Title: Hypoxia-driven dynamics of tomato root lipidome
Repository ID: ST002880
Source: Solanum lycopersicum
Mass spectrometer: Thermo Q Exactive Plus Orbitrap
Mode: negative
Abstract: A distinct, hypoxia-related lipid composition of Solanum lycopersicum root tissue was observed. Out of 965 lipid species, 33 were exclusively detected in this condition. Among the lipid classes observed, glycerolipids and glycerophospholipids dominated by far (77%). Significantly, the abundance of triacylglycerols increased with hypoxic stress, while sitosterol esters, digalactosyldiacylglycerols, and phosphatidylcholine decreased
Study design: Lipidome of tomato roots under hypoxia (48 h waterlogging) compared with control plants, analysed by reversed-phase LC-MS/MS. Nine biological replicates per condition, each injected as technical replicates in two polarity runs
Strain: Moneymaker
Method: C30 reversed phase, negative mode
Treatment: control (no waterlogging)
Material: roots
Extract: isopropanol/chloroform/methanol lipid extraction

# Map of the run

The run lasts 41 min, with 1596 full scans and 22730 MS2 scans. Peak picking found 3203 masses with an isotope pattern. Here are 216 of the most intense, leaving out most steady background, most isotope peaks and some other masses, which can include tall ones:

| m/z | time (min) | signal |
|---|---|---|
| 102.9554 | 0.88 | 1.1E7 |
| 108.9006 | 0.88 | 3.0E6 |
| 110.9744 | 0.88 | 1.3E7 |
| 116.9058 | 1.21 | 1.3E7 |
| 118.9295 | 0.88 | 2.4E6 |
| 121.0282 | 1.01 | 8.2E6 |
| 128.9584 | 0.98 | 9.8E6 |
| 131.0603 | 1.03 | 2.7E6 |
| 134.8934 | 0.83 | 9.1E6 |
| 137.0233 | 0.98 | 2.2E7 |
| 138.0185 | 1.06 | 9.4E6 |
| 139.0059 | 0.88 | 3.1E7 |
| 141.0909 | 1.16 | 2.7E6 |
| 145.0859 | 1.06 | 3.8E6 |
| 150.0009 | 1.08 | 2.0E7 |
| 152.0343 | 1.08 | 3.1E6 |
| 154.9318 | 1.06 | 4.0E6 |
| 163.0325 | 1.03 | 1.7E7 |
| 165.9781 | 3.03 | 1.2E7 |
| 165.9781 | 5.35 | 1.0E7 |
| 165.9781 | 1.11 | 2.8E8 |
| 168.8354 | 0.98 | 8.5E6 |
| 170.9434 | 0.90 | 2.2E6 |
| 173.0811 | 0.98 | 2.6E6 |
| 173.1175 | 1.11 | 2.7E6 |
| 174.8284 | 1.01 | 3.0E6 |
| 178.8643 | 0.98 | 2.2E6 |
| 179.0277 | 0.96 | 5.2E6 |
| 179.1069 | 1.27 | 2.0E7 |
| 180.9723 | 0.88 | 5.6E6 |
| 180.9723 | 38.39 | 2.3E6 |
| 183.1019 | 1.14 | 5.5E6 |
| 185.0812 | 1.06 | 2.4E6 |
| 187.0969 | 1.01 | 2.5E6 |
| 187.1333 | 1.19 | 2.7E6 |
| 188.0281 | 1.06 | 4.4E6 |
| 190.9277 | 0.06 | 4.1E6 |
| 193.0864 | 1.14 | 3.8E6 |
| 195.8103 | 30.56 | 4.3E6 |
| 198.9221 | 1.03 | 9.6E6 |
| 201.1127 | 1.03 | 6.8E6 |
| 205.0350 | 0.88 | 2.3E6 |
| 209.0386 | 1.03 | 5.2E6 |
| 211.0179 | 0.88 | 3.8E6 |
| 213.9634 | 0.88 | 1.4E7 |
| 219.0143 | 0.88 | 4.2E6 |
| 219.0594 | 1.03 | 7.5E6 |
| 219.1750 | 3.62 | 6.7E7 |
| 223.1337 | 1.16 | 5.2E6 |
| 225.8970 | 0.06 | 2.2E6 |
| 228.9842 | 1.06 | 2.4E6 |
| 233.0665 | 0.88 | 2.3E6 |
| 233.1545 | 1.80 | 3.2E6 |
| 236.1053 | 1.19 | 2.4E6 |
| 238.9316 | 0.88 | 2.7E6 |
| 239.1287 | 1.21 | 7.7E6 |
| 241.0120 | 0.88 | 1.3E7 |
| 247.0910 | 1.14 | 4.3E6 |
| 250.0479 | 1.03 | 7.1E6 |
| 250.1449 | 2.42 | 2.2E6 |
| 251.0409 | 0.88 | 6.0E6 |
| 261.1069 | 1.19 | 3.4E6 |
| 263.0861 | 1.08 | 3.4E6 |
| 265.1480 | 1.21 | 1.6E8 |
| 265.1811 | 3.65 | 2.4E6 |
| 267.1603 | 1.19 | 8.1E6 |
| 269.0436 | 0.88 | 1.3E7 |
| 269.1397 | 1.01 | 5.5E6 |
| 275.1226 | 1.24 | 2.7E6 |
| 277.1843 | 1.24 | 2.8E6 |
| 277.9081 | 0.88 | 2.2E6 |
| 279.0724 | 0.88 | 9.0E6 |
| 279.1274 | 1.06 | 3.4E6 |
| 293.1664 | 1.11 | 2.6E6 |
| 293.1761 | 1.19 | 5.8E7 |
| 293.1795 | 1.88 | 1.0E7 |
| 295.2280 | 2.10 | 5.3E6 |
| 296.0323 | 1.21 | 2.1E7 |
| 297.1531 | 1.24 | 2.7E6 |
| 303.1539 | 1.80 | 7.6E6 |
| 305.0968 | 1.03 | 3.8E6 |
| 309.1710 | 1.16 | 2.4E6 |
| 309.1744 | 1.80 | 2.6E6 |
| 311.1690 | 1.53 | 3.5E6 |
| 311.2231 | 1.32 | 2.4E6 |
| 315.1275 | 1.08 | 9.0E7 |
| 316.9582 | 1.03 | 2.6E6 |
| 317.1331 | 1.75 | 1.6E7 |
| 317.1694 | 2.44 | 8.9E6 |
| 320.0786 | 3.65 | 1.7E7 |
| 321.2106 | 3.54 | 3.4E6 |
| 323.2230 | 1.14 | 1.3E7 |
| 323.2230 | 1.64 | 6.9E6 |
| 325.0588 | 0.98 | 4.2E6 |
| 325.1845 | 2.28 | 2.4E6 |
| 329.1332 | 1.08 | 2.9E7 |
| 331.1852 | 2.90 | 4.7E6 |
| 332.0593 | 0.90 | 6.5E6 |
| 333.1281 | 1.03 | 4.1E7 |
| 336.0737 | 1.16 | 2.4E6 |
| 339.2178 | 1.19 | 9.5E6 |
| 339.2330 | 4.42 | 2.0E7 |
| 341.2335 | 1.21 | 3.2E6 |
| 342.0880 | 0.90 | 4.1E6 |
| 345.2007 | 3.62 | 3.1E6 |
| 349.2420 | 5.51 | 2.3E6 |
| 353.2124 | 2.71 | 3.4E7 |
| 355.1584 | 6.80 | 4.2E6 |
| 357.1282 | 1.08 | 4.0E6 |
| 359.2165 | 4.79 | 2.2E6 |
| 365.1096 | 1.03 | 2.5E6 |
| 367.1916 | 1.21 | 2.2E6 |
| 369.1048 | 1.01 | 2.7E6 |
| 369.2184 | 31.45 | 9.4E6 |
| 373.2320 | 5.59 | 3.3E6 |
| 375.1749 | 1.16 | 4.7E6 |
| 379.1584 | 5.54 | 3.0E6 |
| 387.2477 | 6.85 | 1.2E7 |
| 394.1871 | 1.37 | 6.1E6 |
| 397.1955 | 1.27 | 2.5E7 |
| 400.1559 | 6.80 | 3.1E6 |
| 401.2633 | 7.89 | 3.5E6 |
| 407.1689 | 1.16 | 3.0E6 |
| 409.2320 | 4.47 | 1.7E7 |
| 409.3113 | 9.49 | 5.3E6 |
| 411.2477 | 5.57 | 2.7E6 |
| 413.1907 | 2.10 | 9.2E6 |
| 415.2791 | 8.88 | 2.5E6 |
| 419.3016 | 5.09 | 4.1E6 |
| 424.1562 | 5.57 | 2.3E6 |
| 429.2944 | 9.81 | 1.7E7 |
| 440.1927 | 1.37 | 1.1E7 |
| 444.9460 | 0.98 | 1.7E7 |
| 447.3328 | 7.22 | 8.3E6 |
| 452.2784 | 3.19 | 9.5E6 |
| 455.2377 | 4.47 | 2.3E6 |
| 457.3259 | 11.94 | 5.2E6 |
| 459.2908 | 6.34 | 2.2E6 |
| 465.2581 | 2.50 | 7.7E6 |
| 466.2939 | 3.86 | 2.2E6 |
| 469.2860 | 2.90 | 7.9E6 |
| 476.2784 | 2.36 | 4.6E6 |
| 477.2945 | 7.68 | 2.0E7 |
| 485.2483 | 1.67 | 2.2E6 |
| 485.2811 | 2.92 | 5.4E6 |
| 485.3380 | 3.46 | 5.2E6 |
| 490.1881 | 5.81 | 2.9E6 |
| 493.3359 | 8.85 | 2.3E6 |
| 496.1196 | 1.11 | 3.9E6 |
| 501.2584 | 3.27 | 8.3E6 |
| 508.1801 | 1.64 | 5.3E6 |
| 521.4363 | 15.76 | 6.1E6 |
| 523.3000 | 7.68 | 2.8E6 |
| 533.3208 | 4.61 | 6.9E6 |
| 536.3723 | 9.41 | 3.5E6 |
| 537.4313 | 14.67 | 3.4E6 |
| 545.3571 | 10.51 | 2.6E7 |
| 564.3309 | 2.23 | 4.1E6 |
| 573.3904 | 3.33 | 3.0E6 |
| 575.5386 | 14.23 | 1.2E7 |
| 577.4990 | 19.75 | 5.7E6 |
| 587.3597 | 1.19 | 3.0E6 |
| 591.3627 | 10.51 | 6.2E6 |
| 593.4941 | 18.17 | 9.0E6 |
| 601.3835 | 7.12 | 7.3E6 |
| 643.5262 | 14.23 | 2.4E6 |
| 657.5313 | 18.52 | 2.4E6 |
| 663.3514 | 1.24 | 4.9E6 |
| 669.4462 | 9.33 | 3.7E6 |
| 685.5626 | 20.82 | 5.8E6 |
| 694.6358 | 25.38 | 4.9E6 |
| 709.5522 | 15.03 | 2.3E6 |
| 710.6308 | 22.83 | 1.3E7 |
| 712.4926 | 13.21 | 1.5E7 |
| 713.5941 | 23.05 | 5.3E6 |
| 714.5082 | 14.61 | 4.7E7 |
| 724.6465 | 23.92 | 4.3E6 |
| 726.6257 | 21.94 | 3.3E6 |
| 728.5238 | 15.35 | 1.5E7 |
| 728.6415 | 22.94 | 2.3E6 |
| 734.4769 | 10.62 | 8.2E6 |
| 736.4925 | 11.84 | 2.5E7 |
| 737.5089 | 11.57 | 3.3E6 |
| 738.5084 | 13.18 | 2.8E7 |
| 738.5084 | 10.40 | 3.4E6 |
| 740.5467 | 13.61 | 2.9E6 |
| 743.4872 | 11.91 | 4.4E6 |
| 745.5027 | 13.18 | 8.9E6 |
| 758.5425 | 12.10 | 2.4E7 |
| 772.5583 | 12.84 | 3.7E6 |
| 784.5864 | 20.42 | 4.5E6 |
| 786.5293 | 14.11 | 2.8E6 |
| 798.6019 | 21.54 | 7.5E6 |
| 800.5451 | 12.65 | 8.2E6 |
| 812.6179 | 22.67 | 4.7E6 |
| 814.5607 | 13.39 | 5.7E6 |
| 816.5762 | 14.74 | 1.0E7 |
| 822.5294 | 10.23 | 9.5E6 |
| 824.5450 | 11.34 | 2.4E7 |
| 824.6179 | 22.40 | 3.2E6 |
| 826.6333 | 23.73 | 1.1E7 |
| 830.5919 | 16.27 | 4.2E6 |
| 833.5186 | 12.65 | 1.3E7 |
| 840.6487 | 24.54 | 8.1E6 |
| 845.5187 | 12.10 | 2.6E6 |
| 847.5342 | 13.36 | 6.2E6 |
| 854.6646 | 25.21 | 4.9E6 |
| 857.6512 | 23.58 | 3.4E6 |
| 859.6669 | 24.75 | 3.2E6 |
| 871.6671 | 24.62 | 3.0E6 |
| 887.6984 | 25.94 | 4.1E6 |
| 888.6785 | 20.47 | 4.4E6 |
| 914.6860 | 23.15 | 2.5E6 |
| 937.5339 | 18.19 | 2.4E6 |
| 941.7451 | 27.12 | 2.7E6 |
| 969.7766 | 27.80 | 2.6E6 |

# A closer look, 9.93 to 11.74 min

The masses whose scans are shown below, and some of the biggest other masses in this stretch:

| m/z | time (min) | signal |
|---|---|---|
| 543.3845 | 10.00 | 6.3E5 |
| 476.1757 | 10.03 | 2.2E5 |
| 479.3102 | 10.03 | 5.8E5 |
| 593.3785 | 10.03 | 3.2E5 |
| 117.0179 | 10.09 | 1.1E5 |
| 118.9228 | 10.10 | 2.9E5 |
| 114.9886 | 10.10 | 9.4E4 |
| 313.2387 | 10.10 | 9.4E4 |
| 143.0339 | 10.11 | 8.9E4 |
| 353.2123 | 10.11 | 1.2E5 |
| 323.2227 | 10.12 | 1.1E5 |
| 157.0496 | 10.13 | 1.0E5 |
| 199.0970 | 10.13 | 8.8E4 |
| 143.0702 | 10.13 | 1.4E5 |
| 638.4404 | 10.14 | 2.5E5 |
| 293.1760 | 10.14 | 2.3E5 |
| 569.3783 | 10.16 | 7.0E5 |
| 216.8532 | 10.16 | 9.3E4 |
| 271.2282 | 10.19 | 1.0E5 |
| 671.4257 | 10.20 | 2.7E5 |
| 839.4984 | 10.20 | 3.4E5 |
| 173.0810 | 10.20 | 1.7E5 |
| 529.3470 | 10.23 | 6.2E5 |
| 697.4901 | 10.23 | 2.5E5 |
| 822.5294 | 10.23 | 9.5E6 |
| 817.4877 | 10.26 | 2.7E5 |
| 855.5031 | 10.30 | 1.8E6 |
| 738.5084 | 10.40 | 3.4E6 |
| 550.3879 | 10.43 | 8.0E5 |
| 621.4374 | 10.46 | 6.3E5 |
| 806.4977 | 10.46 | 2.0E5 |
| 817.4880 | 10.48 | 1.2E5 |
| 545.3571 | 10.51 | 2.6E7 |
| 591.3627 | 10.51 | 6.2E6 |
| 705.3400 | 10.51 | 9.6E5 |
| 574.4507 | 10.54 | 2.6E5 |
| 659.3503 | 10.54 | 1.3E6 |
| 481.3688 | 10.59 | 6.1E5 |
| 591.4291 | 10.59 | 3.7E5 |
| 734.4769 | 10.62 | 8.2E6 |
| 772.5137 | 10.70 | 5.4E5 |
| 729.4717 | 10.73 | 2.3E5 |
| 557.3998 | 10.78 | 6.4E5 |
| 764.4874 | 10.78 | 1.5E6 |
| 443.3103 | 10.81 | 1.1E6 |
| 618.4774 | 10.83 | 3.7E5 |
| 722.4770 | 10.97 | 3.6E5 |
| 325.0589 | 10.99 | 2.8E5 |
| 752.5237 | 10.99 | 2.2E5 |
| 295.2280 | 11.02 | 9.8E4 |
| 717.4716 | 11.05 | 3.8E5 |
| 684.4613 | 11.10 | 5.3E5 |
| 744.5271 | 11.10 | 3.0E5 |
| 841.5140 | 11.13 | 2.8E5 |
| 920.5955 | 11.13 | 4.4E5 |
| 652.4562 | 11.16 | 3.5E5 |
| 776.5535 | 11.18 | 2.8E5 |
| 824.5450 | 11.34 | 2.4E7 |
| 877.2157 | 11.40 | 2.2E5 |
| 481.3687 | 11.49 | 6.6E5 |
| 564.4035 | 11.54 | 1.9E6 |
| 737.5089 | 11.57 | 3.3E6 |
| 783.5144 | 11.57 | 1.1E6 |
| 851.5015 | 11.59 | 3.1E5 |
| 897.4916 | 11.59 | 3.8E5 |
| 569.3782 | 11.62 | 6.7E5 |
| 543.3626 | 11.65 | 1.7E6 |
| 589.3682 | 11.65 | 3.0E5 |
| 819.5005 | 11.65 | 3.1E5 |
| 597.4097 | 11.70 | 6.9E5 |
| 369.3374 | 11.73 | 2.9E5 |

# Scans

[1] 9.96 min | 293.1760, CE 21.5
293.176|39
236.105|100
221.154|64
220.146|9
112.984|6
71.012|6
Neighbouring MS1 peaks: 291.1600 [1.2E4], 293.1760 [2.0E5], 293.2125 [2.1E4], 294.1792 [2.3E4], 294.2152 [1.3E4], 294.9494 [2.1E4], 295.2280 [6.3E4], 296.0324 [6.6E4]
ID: C17H25O4-; most likely C17H26O4 as [M-H]-. No structure assigned. Estimated probability 0.99.
Candidates for C17H26O4 [M-H]-, with the chance of each:
  CC(C)(C)C1=CC(O)(CCC(=O)O)C=C(C(C)(C)C)C1=O: 0.37
  CCOC(=O)C1=CC(O)(C(C)(C)C)C(=O)C(C(C)(C)C)=C1: 0.04
  (3,5-ditert-butyl-4-hydroxyphenyl) 3-hydroxypropanoate, CC(C)(C)c1cc(OC(=O)CCO)cc(C(C)(C)C)c1O: 0.04
  something else: 0.55

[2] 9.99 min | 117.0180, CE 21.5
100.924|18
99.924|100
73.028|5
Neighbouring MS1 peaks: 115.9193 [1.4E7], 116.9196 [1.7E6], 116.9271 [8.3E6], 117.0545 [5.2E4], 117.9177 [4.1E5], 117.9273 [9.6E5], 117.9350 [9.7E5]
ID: Likely inorganic or metal-containing ion. Estimated probability 0.80. The spectrum may be mixed.

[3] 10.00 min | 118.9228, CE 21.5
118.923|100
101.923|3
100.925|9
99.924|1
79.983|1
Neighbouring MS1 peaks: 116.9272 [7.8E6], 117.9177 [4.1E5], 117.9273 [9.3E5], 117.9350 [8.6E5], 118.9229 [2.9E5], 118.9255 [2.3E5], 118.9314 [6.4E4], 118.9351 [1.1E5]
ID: Likely inorganic or metal-containing ion. Estimated probability 0.80. The spectrum may be mixed.

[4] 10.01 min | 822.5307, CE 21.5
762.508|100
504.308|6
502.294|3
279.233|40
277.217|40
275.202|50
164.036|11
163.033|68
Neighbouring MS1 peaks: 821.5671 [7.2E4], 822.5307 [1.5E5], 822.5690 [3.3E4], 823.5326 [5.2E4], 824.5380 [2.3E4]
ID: Fragments are those of a phosphatidylcholine. Mass fits PC 36:6, C44H76NO8P, as [M+HCOO]-.

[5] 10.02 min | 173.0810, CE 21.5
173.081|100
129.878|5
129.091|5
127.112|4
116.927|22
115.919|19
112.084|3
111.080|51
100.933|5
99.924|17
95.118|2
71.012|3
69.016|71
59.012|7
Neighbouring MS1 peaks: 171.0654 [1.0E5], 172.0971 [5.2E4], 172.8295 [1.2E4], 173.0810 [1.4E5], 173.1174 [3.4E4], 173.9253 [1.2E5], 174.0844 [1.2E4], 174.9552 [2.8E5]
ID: Likely inorganic or metal-containing ion. This scan alone may not settle the call. Estimated probability 0.78.

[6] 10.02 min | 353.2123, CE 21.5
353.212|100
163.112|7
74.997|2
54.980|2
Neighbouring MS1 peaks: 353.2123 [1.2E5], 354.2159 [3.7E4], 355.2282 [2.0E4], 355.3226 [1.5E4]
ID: C23H29O3-; most likely C23H30O3 as [M-H]-. No structure assigned. Estimated probability 0.73.

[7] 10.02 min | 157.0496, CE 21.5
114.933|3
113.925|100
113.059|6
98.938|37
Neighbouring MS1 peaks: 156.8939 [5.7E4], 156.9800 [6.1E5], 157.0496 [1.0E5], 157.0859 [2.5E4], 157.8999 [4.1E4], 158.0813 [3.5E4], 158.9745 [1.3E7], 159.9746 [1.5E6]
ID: Likely inorganic or metal-containing ion. Estimated probability 0.80. The spectrum may be mixed.

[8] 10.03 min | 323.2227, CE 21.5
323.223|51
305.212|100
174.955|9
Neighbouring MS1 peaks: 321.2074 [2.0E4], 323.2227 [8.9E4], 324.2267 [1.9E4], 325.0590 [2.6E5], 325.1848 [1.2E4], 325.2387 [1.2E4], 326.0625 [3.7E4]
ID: The ion is C19H31O4-. Estimated probability 0.99.

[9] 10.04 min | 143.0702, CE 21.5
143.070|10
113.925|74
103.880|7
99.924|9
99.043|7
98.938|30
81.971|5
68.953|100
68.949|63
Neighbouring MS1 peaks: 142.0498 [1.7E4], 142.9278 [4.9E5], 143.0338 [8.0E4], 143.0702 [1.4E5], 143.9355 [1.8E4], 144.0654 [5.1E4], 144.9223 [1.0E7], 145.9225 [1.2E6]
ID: Likely inorganic or metal-containing ion. This scan alone may not settle the call. Estimated probability 0.78. The spectrum may be mixed.

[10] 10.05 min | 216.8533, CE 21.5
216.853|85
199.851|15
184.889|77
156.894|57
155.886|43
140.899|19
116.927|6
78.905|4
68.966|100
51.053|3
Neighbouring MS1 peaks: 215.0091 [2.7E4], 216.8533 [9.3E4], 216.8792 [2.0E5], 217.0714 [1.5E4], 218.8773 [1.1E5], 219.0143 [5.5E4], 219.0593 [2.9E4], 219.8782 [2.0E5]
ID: Likely inorganic or metal-containing ion. Estimated probability 0.80. The spectrum may be mixed.

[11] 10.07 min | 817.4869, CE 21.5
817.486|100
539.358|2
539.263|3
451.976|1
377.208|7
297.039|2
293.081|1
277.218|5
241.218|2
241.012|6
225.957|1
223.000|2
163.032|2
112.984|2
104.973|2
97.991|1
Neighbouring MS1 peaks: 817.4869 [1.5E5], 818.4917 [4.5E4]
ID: PI 15:0_18:3, C42H75O13P, [M-H]-; phosphatidylinositol by its class-specific fragments. Chain lengths come from the fragments; sn-positions and double-bond positions are open.

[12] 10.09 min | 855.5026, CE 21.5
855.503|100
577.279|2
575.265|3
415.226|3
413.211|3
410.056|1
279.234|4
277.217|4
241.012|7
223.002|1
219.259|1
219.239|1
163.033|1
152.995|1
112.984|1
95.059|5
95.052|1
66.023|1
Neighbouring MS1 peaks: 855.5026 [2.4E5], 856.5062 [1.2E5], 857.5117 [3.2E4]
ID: Level 3: PI 18:2_18:3 | C45H77O13P | [M-H]-. Double-bond positions are not determined.

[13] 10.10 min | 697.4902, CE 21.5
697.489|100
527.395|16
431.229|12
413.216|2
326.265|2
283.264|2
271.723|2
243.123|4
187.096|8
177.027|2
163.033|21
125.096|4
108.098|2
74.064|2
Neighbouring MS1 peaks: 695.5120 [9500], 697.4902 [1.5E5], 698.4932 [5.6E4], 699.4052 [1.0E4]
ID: The ion is C39H69O10-. This scan alone may not settle the call.

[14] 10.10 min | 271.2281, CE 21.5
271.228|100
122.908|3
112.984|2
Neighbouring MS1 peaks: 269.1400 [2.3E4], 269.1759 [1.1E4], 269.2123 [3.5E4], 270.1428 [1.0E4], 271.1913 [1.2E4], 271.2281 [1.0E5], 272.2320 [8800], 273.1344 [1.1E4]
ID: Ion formula probably C16H31O3-. This scan alone may not settle the call.

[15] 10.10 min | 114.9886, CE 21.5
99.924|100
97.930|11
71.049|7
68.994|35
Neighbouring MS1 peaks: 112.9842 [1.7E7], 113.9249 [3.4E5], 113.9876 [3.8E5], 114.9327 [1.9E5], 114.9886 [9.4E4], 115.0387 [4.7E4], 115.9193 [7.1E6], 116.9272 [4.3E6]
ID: Likely inorganic or metal-containing ion. This scan alone may not settle the call. Estimated probability 0.78. The spectrum may be mixed.

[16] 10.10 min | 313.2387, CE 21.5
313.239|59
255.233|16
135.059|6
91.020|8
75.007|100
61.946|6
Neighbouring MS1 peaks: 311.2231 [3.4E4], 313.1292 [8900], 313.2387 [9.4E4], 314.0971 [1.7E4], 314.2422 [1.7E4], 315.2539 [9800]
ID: C18H33O4-; most likely C18H34O4 as [M-H]-. No structure assigned.

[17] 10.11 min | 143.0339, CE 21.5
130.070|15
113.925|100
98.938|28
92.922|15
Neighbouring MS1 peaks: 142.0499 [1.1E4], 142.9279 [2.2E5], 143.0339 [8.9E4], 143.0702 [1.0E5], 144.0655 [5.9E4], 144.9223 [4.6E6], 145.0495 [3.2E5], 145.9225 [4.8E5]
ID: Likely inorganic or metal-containing ion. This scan alone may not settle the call. Estimated probability 0.78. The spectrum may be mixed.

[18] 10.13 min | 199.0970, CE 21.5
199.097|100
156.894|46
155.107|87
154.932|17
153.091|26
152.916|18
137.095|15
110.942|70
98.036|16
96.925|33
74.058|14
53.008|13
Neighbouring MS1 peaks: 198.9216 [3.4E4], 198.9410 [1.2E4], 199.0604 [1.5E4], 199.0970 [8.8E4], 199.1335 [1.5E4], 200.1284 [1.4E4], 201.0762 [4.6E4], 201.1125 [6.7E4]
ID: Losses from the precursor: CO2 to 155.107, CH2O2 to 153.091. No confident formula. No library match.

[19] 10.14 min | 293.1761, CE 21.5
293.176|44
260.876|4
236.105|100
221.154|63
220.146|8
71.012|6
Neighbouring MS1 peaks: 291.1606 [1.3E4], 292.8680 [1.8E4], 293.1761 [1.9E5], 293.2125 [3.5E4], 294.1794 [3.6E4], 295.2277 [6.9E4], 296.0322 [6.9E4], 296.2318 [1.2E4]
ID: The ion is C17H25O4-. Estimated probability 1.00.

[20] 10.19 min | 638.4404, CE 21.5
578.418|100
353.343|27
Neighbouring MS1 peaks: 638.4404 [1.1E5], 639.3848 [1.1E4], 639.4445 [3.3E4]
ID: Fragments are those of a lysophosphatidylcholine. Mass fits LPC 23:0, C31H64NO7P, as [M+HCOO]-.

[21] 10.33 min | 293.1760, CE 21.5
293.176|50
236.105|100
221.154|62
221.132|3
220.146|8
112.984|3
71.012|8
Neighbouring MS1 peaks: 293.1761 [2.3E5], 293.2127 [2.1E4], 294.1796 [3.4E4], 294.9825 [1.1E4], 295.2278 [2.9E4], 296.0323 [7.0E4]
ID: The ion is C17H25O4-. Estimated probability 1.00.

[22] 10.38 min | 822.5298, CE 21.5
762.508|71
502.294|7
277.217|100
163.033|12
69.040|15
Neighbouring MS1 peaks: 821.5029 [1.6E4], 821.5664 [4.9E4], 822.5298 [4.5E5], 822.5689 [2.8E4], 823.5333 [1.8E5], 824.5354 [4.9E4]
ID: The fragments point to phosphatidylcholine: PC 18:3_18:3, C44H76NO8P, [M+HCOO]-.

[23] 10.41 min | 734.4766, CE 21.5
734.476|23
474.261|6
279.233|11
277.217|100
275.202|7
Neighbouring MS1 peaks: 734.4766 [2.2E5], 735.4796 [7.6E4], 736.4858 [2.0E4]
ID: Lipid: PE 18:3_18:3 (C41H70NO8P, [M-H]-).

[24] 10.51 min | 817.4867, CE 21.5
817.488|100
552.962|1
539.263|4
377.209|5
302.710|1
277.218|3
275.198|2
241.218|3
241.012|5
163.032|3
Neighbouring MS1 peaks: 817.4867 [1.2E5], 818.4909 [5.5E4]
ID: [M-H]- of PI 15:0_18:3, C42H75O13P (rule-based lipid annotation). Chain lengths come from the fragments; sn-positions and double-bond positions are open.

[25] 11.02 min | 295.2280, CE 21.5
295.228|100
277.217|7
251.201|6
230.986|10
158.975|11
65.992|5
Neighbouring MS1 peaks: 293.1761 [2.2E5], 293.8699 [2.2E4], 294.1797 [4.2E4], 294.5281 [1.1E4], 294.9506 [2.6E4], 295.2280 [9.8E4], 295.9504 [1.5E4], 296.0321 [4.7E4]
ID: Losses from the precursor: H2O to 277.217. The ion is C18H31O3-.

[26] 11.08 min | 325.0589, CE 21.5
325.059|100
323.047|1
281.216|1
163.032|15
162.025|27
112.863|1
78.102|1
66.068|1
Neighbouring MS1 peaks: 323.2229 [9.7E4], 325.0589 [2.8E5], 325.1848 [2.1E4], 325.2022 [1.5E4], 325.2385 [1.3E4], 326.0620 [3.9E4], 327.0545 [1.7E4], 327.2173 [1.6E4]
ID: Ion formula probably C16H13N4S2-. This scan alone may not settle the call.

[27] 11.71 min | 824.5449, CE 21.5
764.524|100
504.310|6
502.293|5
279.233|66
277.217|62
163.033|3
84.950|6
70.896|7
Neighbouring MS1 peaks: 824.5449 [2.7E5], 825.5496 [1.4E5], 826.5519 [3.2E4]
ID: Fragments are those of a phosphatidylcholine. Mass fits PC 18:2_18:3, C44H78NO8P, as [M+HCOO]-. Double-bond positions are not determined.

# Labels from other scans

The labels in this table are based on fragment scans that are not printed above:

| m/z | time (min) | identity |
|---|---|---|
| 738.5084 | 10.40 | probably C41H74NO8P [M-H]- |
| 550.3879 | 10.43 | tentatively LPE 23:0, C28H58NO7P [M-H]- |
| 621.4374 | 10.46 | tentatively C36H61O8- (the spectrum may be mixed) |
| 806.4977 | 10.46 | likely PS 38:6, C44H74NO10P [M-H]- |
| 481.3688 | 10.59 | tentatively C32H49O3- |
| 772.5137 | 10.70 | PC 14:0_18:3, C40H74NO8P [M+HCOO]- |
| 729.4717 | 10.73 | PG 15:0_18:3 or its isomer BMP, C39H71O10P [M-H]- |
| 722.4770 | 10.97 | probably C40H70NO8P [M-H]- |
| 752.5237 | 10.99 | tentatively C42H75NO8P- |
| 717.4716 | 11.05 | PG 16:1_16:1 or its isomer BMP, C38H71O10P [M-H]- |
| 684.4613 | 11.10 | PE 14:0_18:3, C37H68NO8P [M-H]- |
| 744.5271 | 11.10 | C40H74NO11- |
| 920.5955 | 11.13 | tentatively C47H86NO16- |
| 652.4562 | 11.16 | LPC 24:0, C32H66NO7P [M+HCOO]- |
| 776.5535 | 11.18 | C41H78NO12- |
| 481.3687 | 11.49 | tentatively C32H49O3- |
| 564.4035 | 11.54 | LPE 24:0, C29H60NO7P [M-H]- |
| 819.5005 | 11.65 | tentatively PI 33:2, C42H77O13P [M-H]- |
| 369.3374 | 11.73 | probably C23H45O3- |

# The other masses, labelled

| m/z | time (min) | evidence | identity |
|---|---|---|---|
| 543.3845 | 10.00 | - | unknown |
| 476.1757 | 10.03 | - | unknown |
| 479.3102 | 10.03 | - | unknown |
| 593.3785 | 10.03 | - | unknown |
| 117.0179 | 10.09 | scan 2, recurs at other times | probably an inorganic or metal-containing ion (perhaps background, or a peak's tail) |
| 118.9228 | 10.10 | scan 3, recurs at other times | probably an inorganic or metal-containing ion (perhaps background, or a peak's tail) |
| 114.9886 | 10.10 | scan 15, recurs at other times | probably an inorganic or metal-containing ion (perhaps background, or a peak's tail) |
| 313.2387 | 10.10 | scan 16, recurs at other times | probably C18H34O4 [M-H]- (perhaps background, or a peak's tail) |
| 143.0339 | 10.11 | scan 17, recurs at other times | probably an inorganic or metal-containing ion (perhaps background, or a peak's tail) |
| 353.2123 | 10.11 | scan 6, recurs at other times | probably C23H30O3 [M-H]- (perhaps background, or a peak's tail) |
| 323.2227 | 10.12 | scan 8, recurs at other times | C19H31O4- (perhaps background, or a peak's tail) |
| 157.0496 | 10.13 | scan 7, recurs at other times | probably an inorganic or metal-containing ion (perhaps background, or a peak's tail) |
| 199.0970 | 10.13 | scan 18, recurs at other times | unknown (perhaps background, or a peak's tail) |
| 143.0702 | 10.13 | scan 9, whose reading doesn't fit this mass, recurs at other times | unknown (perhaps background, or a peak's tail) |
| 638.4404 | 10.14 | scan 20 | LPC 23:0, C31H64NO7P [M+HCOO]- |
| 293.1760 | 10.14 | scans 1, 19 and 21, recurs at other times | probably C17H26O4 [M-H]- (perhaps background, or a peak's tail) |
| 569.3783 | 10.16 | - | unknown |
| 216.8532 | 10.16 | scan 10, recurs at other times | probably an inorganic or metal-containing ion (perhaps background, or a peak's tail) |
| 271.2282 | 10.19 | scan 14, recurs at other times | tentatively C16H31O3- (perhaps background, or a peak's tail) |
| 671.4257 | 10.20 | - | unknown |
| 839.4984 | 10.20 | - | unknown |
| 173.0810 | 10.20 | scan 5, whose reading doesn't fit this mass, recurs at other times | unknown (perhaps background, or a peak's tail) |
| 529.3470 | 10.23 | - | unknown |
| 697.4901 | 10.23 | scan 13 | probably C39H69O10- |
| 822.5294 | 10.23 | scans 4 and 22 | PC 36:6, C44H76NO8P [M+HCOO]- |
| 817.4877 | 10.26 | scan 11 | PI 15:0_18:3, C42H75O13P [M-H]- |
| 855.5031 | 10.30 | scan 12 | PI 18:2_18:3, C45H77O13P [M-H]- |
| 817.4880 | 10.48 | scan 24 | PI 15:0_18:3, C42H75O13P [M-H]- |
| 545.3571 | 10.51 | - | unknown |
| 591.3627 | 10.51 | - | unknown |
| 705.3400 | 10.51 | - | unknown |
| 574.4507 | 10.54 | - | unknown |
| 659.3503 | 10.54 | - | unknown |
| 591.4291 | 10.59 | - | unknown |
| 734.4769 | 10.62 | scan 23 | PE 18:3_18:3, C41H70NO8P [M-H]- |
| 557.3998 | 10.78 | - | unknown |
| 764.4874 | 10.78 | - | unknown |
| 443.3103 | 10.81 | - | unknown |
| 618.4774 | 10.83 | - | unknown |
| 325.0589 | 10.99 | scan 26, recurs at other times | tentatively C16H13N4S2- (perhaps background, or a peak's tail) |
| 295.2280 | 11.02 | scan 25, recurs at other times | probably C18H31O3- (perhaps background, or a peak's tail) |
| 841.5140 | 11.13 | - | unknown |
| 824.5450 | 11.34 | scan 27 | PC 18:2_18:3, C44H78NO8P [M+HCOO]- |
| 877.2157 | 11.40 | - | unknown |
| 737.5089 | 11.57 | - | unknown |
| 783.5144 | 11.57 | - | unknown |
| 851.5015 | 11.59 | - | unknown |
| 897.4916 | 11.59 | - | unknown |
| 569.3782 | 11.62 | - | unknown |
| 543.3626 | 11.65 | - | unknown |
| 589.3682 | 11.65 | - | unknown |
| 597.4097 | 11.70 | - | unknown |